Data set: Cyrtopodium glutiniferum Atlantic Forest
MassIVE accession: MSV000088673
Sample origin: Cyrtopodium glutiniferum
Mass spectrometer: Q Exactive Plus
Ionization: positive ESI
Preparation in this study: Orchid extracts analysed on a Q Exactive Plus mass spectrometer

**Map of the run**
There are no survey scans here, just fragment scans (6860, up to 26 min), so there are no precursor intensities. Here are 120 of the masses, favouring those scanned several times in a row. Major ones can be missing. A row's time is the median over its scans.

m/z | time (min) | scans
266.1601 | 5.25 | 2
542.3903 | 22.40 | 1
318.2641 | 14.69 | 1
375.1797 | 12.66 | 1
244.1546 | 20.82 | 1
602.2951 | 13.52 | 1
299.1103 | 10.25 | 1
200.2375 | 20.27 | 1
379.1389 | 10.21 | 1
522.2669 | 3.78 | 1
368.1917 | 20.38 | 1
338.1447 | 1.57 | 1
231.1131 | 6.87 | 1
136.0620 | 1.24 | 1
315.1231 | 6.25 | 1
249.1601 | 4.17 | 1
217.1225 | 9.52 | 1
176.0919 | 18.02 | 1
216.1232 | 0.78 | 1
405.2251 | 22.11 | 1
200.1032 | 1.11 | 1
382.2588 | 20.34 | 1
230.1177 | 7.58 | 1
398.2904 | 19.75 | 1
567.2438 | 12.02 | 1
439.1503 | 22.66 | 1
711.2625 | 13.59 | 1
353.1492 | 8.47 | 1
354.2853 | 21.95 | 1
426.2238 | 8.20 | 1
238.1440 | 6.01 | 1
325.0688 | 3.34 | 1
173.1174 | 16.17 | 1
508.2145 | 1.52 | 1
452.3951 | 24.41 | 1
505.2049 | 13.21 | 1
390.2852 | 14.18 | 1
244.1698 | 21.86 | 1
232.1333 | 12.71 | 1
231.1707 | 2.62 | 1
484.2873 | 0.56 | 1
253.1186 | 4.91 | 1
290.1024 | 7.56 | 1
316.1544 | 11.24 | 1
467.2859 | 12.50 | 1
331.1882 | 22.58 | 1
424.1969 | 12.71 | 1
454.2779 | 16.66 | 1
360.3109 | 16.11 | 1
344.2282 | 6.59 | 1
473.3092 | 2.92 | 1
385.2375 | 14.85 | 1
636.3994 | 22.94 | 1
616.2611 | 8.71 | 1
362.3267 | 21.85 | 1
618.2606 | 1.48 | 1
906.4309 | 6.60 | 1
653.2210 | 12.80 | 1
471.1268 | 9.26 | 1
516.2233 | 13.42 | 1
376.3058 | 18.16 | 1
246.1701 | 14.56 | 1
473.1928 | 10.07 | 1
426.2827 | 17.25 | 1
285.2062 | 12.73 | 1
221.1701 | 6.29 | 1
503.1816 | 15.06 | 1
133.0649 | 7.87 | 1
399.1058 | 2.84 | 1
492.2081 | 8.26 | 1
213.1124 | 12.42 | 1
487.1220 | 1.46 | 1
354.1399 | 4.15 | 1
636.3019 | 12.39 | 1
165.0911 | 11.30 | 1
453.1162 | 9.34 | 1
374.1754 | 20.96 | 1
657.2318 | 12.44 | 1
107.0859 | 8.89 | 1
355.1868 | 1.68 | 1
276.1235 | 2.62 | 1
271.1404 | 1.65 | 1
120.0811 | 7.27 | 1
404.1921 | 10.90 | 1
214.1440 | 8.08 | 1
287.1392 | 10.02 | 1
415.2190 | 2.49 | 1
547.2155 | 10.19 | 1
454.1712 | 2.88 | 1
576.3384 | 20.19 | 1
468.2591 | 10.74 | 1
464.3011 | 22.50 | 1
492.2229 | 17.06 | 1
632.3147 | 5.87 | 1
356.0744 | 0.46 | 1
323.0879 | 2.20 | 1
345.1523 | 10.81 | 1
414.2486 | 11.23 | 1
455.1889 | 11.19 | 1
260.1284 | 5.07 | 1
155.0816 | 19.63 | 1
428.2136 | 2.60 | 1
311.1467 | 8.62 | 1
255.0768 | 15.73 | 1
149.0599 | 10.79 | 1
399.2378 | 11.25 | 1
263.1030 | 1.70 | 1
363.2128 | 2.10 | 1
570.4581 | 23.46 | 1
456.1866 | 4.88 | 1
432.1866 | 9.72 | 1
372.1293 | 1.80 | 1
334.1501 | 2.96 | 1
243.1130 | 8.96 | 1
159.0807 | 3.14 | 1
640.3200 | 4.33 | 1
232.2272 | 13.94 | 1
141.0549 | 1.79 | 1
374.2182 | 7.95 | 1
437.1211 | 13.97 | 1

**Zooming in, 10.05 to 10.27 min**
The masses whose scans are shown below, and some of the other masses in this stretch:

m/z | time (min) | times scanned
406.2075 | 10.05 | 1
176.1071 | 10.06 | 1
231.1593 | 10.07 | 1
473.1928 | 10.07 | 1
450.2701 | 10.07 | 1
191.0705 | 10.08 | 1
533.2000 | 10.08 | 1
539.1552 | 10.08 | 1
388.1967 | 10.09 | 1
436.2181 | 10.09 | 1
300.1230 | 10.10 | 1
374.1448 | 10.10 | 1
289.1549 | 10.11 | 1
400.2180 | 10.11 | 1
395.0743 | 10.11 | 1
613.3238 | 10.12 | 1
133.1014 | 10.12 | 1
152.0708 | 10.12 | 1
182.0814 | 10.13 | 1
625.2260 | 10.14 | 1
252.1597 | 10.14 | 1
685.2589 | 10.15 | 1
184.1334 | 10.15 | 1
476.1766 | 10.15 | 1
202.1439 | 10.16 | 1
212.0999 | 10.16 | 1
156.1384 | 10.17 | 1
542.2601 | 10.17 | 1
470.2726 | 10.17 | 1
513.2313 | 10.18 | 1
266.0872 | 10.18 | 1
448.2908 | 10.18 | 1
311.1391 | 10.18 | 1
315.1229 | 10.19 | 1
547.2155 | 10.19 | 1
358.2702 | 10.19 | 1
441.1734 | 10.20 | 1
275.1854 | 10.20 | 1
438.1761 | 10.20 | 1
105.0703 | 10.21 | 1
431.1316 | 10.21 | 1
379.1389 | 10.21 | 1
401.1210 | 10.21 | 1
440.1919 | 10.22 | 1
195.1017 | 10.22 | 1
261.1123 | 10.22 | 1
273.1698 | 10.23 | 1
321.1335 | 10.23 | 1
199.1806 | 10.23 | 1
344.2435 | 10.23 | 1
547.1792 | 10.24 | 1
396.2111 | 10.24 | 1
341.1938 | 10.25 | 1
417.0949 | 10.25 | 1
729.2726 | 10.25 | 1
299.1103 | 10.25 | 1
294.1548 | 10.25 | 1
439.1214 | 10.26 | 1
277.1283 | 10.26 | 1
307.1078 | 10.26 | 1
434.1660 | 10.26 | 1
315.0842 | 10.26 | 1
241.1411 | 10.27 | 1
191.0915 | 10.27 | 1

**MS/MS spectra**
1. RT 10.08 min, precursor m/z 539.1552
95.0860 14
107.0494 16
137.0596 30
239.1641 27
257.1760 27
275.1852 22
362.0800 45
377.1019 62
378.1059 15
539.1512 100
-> Low-mass fragments fit 107.0494 C7H7O+, 95.0860 C7H11+. No formula scored well. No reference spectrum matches.

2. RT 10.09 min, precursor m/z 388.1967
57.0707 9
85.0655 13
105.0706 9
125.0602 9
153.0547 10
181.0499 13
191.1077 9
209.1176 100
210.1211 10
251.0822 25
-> Assigned ions: 209.1176 C12H17O3+, 181.0499 C9H9O4+, 153.0547 C8H9O3+, 85.0655 C5H9O+. Ion C18H30NO8+, likely [M+NH4]+ of C18H26O8; structure open.

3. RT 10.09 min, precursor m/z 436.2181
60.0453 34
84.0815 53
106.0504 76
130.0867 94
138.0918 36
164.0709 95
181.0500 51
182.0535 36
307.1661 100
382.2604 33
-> The ion is C19H34NO10+. This scan alone may not settle the call.

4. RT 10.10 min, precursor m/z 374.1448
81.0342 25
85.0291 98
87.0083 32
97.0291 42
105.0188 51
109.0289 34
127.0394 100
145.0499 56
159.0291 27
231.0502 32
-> Assigned product ions: 127.0394 C6H7O3+, 85.0291 C4H5O2+. Tentatively O=C(O)CC(=O)OCC1OC(OCc2ccccc2)C(O)C(O)C1O or a related isomer (C16H20O9, [M+NH4]+).
Chance of each structure for C16H20O9 [M+NH4]+: O=C(O)CC(=O)OCC1OC(OCc2ccccc2)C(O)C(O)C1O 32%; other 68%

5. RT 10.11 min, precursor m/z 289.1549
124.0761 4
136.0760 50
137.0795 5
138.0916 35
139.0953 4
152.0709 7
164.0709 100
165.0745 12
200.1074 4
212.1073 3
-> Fragments: 164.0709 C9H10NO2+, 138.0916 C8H12NO+, 136.0760 C8H10NO+. The ion is C16H21N2O3+.

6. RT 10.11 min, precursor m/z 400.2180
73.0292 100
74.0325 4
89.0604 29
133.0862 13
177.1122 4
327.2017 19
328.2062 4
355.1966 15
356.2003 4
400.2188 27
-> Neutral losses: CH3NO to 355.1966. Fragments: 89.0604 C4H9O2+, 73.0292 C3H5O2+. Ion formula probably C16H34NO10+.
Chance of each structure for C16H30O10 [M+NH4]+: O=C(O)CCOCCOCCOCCOCCOCCOCCC(=O)O 38%; O=COCCOCCOCCOCCOCCOCCOCCOC=O (in silico) 3%; other 59%

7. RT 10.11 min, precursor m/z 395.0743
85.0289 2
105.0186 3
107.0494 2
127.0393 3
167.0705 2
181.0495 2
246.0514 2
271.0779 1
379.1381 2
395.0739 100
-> Elutes with scan 4, and together they fit one molecule, C16H20O9, as [M+NH4]+ there and [M+K]+ here. Tentatively O=C(O)CC(=O)OCC1OC(OCc2ccccc2)C(O)C(O)C1O or a related isomer (C16H20O9, [M+K]+). Another ion of the same compound would help confirm this.

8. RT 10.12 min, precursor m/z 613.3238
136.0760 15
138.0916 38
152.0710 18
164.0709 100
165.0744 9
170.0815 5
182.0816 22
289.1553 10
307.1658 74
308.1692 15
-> Possibly a dimer of the ion at 307.1658. Low-mass fragments fit 152.0710 C8H10NO2+, 138.0916 C8H12NO+, 136.0760 C8H10NO+. Often a marker: 136.0760 (tyrosine immonium); isomers are possible. No formula scored well. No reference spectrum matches.

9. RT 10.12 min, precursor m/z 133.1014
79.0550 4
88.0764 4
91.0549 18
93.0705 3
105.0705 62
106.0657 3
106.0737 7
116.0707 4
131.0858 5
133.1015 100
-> Assigned ions: 105.0705 C8H9+, 91.0549 C7H7+, 79.0550 C6H7+. The ion is C10H13+.

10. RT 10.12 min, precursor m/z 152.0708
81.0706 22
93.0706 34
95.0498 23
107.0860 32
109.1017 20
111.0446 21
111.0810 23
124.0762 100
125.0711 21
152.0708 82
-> Assigned ions: 124.0762 C7H10NO+, 95.0498 C6H7O+, 93.0706 C7H9+, 81.0706 C6H9+. The ion is C8H10NO2+.

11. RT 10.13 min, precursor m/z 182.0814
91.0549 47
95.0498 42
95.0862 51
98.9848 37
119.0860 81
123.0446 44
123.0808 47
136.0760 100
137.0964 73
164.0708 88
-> Fragment formulas: 164.0708 C9H10NO2+, 136.0760 C8H10NO+, 123.0808 C8H11O+, 95.0862 C7H11+. The ion is C9H12NO3+.

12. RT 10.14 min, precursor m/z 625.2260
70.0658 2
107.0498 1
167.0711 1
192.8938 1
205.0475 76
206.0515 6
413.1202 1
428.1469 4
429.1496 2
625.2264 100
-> Ion C31H38NaO12+, likely [M+Na]+ of C31H38O12; structure open.

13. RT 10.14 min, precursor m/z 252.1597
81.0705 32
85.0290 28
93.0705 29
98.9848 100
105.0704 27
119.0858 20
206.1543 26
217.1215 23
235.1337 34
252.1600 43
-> Neutral losses: NH3 to 235.1337, CH2O2 to 206.1543. Fragment formulas: 235.1337 C14H19O3+, 93.0705 C7H9+, 81.0705 C6H9+. The ion is C14H22NO3+.

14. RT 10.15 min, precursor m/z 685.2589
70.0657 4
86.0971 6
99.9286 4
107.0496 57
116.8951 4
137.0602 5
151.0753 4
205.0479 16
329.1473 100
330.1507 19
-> Low-mass fragments fit 107.0496 C7H7O+, 86.0971 C5H12N+. No formula scored well. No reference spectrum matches.

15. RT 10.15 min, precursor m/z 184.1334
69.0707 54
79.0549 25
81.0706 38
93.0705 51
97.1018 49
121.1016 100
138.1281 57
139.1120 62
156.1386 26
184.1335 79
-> Assigned ions: 139.1120 C9H15O+, 138.1281 C9H16N+, 121.1016 C9H13+. The ion is C10H18NO2+.

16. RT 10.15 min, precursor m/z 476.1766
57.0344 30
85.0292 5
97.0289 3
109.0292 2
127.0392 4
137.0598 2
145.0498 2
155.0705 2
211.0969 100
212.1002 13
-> Fragments: 211.0969 C11H15O4+, 85.0292 C4H5O2+, 57.0344 C3H5O+. Ion C20H30NO12+, likely [M+NH4]+ of C20H26O12; structure open.
Chance of each structure for C20H26O12 [M+NH4]+: CCC(=O)c1cc(OC)c(OC2OC(COC(=O)CC(=O)O)C(O)C(O)C2O)c(OC)c1 (in silico) 16%; other 84%

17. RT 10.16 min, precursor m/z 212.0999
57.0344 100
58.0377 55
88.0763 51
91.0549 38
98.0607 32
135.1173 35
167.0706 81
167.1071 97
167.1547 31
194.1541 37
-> Low-mass fragments fit 135.1173 C10H15+, 98.0607 C5H8NO+, 88.0763 C4H10NO+. No formula scored well. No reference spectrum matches.

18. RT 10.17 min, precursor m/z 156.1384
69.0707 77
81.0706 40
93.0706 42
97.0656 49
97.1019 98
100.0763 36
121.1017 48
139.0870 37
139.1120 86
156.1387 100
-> The ion is C9H18NO+.

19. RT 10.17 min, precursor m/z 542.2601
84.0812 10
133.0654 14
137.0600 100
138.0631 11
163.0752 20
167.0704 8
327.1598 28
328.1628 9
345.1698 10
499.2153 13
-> Fragments: 167.0704 C9H11O3+, 163.0752 C10H11O2+, 137.0600 C8H9O2+, 133.0654 C9H9O+. Tentatively Secoisolariciresinol monoglucoside, COc1cc(CC(CO)C(COC2OC(CO)C(O)C(O)C2O)Cc2ccc(O)c(OC)c2)ccc1O or a related isomer (C26H36O11, [M+NH4]+).
Chance of each structure for C26H36O11 [M+NH4]+: Secoisolariciresinol monoglucoside, COc1cc(CC(CO)C(COC2OC(CO)C(O)C(O)C2O)Cc2ccc(O)c(OC)c2)ccc1O 41%; COc1cc(CC(CO)C(CO)Cc2ccc(OC3OC(CO)C(O)C(O)C3O)c(OC)c2)ccc1O 7%; other 52%

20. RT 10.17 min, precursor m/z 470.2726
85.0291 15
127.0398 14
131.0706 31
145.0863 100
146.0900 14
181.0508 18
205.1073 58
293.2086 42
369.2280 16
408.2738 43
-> Low-mass fragments fit 145.0863 C7H13O3+, 131.0706 C6H11O3+, 127.0398 C6H7O3+, 85.0291 C4H5O2+. Ranked ion formulas (unconfirmed): C22H41NNaO8+ 0.38. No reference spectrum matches.

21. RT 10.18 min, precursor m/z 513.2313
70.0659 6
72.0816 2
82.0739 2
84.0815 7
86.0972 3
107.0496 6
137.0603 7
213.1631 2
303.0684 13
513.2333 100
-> Low-mass fragments fit 137.0603 C8H9O2+, 107.0496 C7H7O+, 86.0972 C5H12N+, 84.0815 C5H10N+. Often a marker: 86.0972 (leucine or isoleucine immonium), 84.0815 (lysine or pipecolate immonium); isomers are possible. No formula scored well. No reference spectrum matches.

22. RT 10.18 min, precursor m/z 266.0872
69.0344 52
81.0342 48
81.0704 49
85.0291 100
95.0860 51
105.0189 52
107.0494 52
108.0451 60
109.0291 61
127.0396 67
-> Assigned product ions: 127.0396 C6H7O3+, 109.0291 C6H5O2+, 108.0451 C6H6NO+, 85.0291 C4H5O2+. Ion C9H16NO8+, likely [M+H]+ of C9H15NO8; structure open.
Chance of each structure for C9H15NO8 [M+H]+: NC1OC(COC(=O)CC(=O)O)C(O)C(O)C1O (in silico) 10%; NC1C(O)OC(COC(=O)CC(=O)O)C(O)C1O (in silico) 3%; other 87%

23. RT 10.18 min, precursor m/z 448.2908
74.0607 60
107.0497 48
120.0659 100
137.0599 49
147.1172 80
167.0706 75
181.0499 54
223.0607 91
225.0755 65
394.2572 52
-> Ion C22H42NO8+, likely [M+H]+ of C22H41NO8; structure open. This scan alone may not settle the call.

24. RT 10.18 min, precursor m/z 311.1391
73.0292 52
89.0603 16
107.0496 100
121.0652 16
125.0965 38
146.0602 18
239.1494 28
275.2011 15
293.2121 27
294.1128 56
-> Neutral losses: NH3 to 294.1128. Fragments: 294.1128 C18H16NO3+, 107.0496 C7H7O+. Ion formula probably C18H19N2O3+.
Chance of each structure for C18H18N2O3 [M+H]+: O=C(O)C(Cc1c[nH]c2ccccc12)NCc1ccc(O)cc1 14%; other 86%

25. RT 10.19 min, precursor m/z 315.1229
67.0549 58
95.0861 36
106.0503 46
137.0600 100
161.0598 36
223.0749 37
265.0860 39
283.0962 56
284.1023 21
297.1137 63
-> Fragments: 297.1137 C18H17O4+, 137.0600 C8H9O2+, 95.0861 C7H11+, 67.0549 C5H7+. Ion C18H19O5+, likely [M+H]+ of C18H18O5; structure open.

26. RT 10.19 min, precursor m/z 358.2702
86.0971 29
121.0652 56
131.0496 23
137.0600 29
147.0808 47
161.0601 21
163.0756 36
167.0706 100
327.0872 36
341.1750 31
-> Ion C18H36N3O4+, likely [M+H]+ of C18H35N3O4; structure open. This scan alone may not settle the call.
Chance of each structure for C18H35N3O4 [M+H]+: Leu-leu-leu, CC(C)CC(N)C(=O)NC(CC(C)C)C(=O)NC(CC(C)C)C(=O)O 13%; Ile-Ile-Ile, CCC(C)C(N)C(=O)NC(C(=O)NC(C(=O)O)C(C)CC)C(C)CC 3%; other 84%

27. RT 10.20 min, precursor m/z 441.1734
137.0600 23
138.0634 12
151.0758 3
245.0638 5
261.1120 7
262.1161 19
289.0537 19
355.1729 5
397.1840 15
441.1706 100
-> Neutral losses: CO2 to 397.1840, C6H12O6 to 261.1120. No formula scored well. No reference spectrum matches.

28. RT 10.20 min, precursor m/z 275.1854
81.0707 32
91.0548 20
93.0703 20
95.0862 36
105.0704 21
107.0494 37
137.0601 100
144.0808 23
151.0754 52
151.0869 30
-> Assigned ions: 151.0754 C9H11O2+, 137.0601 C8H9O2+, 107.0494 C7H7O+, 95.0862 C7H11+. Ion formula probably C14H27O5+.

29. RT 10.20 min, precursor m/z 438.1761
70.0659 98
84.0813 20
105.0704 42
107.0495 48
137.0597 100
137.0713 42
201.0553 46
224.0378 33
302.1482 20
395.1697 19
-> The ion is C21H28NO9+. This scan alone may not settle the call.

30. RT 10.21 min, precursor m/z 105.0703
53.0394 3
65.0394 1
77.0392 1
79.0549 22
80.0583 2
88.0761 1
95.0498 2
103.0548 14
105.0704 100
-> Peaks explained: 79.0549 C6H7+, 53.0394 C4H5+. The ion is C8H9+.

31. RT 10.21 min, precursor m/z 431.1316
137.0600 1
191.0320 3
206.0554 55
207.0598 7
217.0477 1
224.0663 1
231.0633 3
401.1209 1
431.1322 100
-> Assigned ions: 231.0633 C11H12NaO4+, 191.0320 C8H8NaO4+. Ion C20H24NaO9+, likely [M+Na]+ of C20H24O9; structure open.
Chance of each structure for C20H24O9 [M+Na]+: COc1cc(C(=O)C(CO)Oc2c(OC)cc(CO)cc2OC)cc(OC)c1O (in silico) 14%; other 86%

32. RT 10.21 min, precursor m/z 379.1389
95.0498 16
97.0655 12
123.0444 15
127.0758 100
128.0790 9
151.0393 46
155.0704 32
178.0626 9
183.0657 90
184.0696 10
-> Peaks explained: 183.0657 C9H11O4+, 155.0704 C8H11O3+, 151.0393 C8H7O3+, 127.0758 C7H11O2+, 123.0444 C7H7O2+, 95.0498 C6H7O+. Ion C19H23O8+, likely [M+H]+ of C19H22O8; structure open.
Chance of each structure for C19H24O9 [M+H-H2O]+: COc1cc(C(O)C(CO)Oc2c(OC)cc(CO)cc2OC)cc(O)c1O (in silico) 10%; other 90%

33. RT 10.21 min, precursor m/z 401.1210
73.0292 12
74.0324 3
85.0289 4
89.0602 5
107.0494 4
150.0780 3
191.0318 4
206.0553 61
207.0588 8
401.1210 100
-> Elutes with scan 32, and together they fit one molecule, C19H22O8, as [M+H]+ there and [M+Na]+ here. That would make the ion C19H22NaO8+.
Chance of each structure for C19H22O8 [M+Na]+: COc1cc(CO)cc(OC)c1OC(CO)C(O)c1ccc2c(c1)OCO2 (in silico) 6%; COc1cc(C(=O)C(CO)Oc2c(OC)cc(CO)cc2OC)ccc1O (in silico) 5%; other 89%

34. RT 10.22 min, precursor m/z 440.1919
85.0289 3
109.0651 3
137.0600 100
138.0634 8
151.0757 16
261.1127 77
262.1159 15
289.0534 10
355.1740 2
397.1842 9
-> Assigned ions: 261.1127 C15H17O4+, 137.0600 C8H9O2+. Tentatively COc1cc(CCc2cc(O)cc(OC3OC(CO)C(O)C(O)C3O)c2)ccc1O or a related isomer (C21H26O9, [M+NH4]+). Class: Stilbenes.

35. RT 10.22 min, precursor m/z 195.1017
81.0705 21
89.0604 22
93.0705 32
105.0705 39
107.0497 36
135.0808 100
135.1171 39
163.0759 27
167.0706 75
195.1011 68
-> Fragments: 167.0706 C9H11O3+, 135.0808 C9H11O+, 105.0705 C8H9+. The ion is C11H15O3+.

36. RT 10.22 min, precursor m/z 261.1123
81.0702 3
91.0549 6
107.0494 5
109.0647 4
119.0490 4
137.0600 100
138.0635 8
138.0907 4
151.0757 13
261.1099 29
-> Peaks explained: 151.0757 C9H11O2+, 137.0600 C8H9O2+, 91.0549 C7H7+. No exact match. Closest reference: Dihydroresveratrol, Oc1ccc(CCc2cc(O)cc(O)c2)cc1 ([M+H]+ 231.1016), shifted by +30.0106 (+CH2O). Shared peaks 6, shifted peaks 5. Ion C15H17O4+, neutral C15H16O4. The link is tentative.

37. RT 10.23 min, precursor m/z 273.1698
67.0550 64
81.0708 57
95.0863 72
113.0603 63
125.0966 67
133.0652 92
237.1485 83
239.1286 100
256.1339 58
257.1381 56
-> Neutral losses: 2 H2O to 237.1485. Assigned product ions: 239.1286 C13H19O4+, 237.1485 C14H21O3+, 133.0652 C9H9O+. Ion C14H25O5+, likely [M+H]+ of C14H24O5; structure open.

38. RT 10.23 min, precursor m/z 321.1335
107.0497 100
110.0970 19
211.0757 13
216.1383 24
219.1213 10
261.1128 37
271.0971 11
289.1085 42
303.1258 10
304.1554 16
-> Neutral losses: CH4O to 289.1085, C2H4O2 to 261.1128. Peaks explained: 289.1085 C16H17O5+, 261.1128 C15H17O4+, 107.0497 C7H7O+. Ion C17H21O6+, likely [M+H]+ of C17H20O6; structure open.

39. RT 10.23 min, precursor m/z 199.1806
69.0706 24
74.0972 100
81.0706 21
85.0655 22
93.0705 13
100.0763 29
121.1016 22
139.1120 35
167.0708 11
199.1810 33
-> Assigned ions: 139.1120 C9H15O+, 100.0763 C5H10NO+, 74.0972 C4H12N+, 69.0706 C5H9+. Ion formula probably C11H23N2O+.

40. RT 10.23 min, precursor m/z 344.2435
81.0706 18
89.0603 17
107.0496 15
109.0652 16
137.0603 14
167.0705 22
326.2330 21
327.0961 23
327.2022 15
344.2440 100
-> Neutral losses: H2O to 326.2330. Fragment formulas: 326.2330 C18H32NO4+, 167.0705 C9H11O3+. Ion C18H34NO5+, likely [M+H]+ of C18H33NO5; structure open.

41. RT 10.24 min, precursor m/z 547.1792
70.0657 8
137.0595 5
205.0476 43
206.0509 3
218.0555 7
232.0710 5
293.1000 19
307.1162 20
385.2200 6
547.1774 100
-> Low-mass fragments fit 70.0657 C4H8N+. Often a marker: 70.0657 (proline immonium); isomers are possible. No formula scored well. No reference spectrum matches.

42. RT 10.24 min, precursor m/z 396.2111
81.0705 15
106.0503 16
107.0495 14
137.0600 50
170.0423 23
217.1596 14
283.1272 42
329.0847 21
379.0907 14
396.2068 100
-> Low-mass fragments fit 107.0495 C7H7O+, 106.0503 C3H8NO3+, 81.0705 C6H9+. No formula scored well. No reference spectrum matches.

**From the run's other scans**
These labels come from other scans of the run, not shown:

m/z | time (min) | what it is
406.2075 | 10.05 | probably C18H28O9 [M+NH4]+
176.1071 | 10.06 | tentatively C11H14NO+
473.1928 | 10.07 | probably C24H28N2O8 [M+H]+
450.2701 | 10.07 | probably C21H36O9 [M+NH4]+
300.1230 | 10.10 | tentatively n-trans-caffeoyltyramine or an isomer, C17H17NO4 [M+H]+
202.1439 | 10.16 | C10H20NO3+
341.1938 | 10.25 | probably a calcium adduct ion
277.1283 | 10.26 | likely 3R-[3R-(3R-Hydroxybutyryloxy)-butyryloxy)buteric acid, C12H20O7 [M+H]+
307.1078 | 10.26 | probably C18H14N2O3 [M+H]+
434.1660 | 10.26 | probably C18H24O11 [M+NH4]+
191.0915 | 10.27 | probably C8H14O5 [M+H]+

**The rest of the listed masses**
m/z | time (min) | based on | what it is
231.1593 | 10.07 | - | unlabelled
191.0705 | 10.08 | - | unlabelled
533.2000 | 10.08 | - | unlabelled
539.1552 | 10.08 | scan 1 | unlabelled
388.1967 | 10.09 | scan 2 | probably C18H26O8 [M+NH4]+
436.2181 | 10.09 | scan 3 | probably C19H34NO10+
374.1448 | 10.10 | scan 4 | tentatively O=C(O)CC(=O)OCC1OC(OCc2ccccc2)C(O)C(O)C1O or an isomer, C16H20O9 [M+NH4]+
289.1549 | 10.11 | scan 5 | C16H21N2O3+
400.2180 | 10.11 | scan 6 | tentatively C16H34NO10+
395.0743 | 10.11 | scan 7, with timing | probably [M+K]+ of the molecule that gives 374.1448 (tentatively O=C(O)CC(=O)OCC1OC(OCc2ccccc2)C(O)C(O)C1O or an isomer)
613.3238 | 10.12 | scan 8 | unlabelled
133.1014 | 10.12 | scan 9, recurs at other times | C10H13+ (perhaps background, or a peak's tail)
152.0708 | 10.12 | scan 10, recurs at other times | C8H10NO2+ (perhaps background, or a peak's tail)
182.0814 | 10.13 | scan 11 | C9H12NO3+
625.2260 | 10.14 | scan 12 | probably C31H38O12 [M+Na]+
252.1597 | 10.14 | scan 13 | C14H22NO3+
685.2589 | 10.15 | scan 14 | unlabelled
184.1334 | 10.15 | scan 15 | C10H18NO2+
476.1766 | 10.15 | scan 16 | probably C20H26O12 [M+NH4]+
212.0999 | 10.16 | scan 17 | unlabelled
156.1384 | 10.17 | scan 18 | C9H18NO+
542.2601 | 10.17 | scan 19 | tentatively Secoisolariciresinol monoglucoside or an isomer, C26H36O11 [M+NH4]+
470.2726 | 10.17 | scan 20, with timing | probably [M+Na]+ of the molecule that gives 448.2908 (C22H41NO8)
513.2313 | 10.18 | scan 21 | unlabelled
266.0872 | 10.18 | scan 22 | probably C9H15NO8 [M+H]+
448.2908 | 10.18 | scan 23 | probably C22H41NO8 [M+H]+
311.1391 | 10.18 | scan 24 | tentatively C18H19N2O3+
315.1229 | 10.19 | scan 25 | probably C18H18O5 [M+H]+
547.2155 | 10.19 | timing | probably [M+Na]+ of the molecule that gives 542.2601 (tentatively Secoisolariciresinol monoglucoside or an isomer)
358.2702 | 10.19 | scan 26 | probably C18H35N3O4 [M+H]+
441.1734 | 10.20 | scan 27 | unlabelled
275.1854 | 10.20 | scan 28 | tentatively C14H27O5+
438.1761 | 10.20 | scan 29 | probably C21H28NO9+
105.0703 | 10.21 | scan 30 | C8H9+
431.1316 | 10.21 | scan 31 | probably C20H24O9 [M+Na]+
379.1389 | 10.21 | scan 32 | probably C19H22O8 [M+H]+
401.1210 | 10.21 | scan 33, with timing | probably [M+Na]+ of the molecule that gives 379.1389 (C19H22O8)
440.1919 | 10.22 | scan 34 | tentatively COc1cc(CCc2cc(O)cc(OC3OC(CO)C(O)C(O)C3O)c2)ccc1O or an isomer, C21H26O9 [M+NH4]+
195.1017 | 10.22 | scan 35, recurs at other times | C11H15O3+ (perhaps background, or a peak's tail)
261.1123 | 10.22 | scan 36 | probably C15H16O4 [M+H]+
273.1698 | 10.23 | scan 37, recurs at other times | probably C14H24O5 [M+H]+ (perhaps background, or a peak's tail)
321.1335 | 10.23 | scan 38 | probably C17H20O6 [M+H]+
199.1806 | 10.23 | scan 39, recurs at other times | tentatively C11H23N2O+ (perhaps background, or a peak's tail)
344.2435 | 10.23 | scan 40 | probably C18H33NO5 [M+H]+
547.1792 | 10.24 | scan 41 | unlabelled
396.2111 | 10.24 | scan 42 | unlabelled
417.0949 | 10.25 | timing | probably [M+K]+ of the molecule that gives 379.1389 (C19H22O8)
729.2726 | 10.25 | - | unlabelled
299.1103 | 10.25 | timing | probably [M+Na]+ of the molecule that gives 277.1283 (C12H20O7)
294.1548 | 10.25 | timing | probably [M+NH4]+ of the molecule that gives 277.1283 (C12H20O7)
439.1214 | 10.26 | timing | probably [M+Na]+ of the molecule that gives 434.1660 (C18H24O11)
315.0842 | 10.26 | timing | probably [M+K]+ of the molecule that gives 277.1283 (C12H20O7)
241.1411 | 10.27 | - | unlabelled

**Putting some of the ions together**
- At 10.10 min, 2 masses probably come from one molecule, tentatively O=C(O)CC(=O)OCC1OC(OCc2ccccc2)C(O)C(O)C1O or an isomer (C16H20O9): 374.1448 [M+NH4]+ and 395.0743 [M+K]+.
- At 10.17 min, 2 masses probably come from one molecule, tentatively Secoisolariciresinol monoglucoside or an isomer (C26H36O11): 542.2601 [M+NH4]+ and 547.2155 [M+Na]+.
- At 10.18 min, 2 masses probably come from one molecule, C22H41NO8: 448.2908 [M+H]+ and 470.2726 [M+Na]+.
- At 10.21 min, 3 masses probably come from one molecule, C19H22O8: 379.1389 [M+H]+, 401.1210 [M+Na]+ and 417.0949 [M+K]+.
- At 10.26 min, 4 masses probably come from one molecule, likely 3R-[3R-(3R-Hydroxybutyryloxy)-butyryloxy)buteric acid (C12H20O7): 277.1283 [M+H]+, 299.1103 [M+Na]+, 294.1548 [M+NH4]+ and 315.0842 [M+K]+.
- At 10.26 min, 2 masses probably come from one molecule, C18H24O11: 434.1660 [M+NH4]+ and 439.1214 [M+Na]+.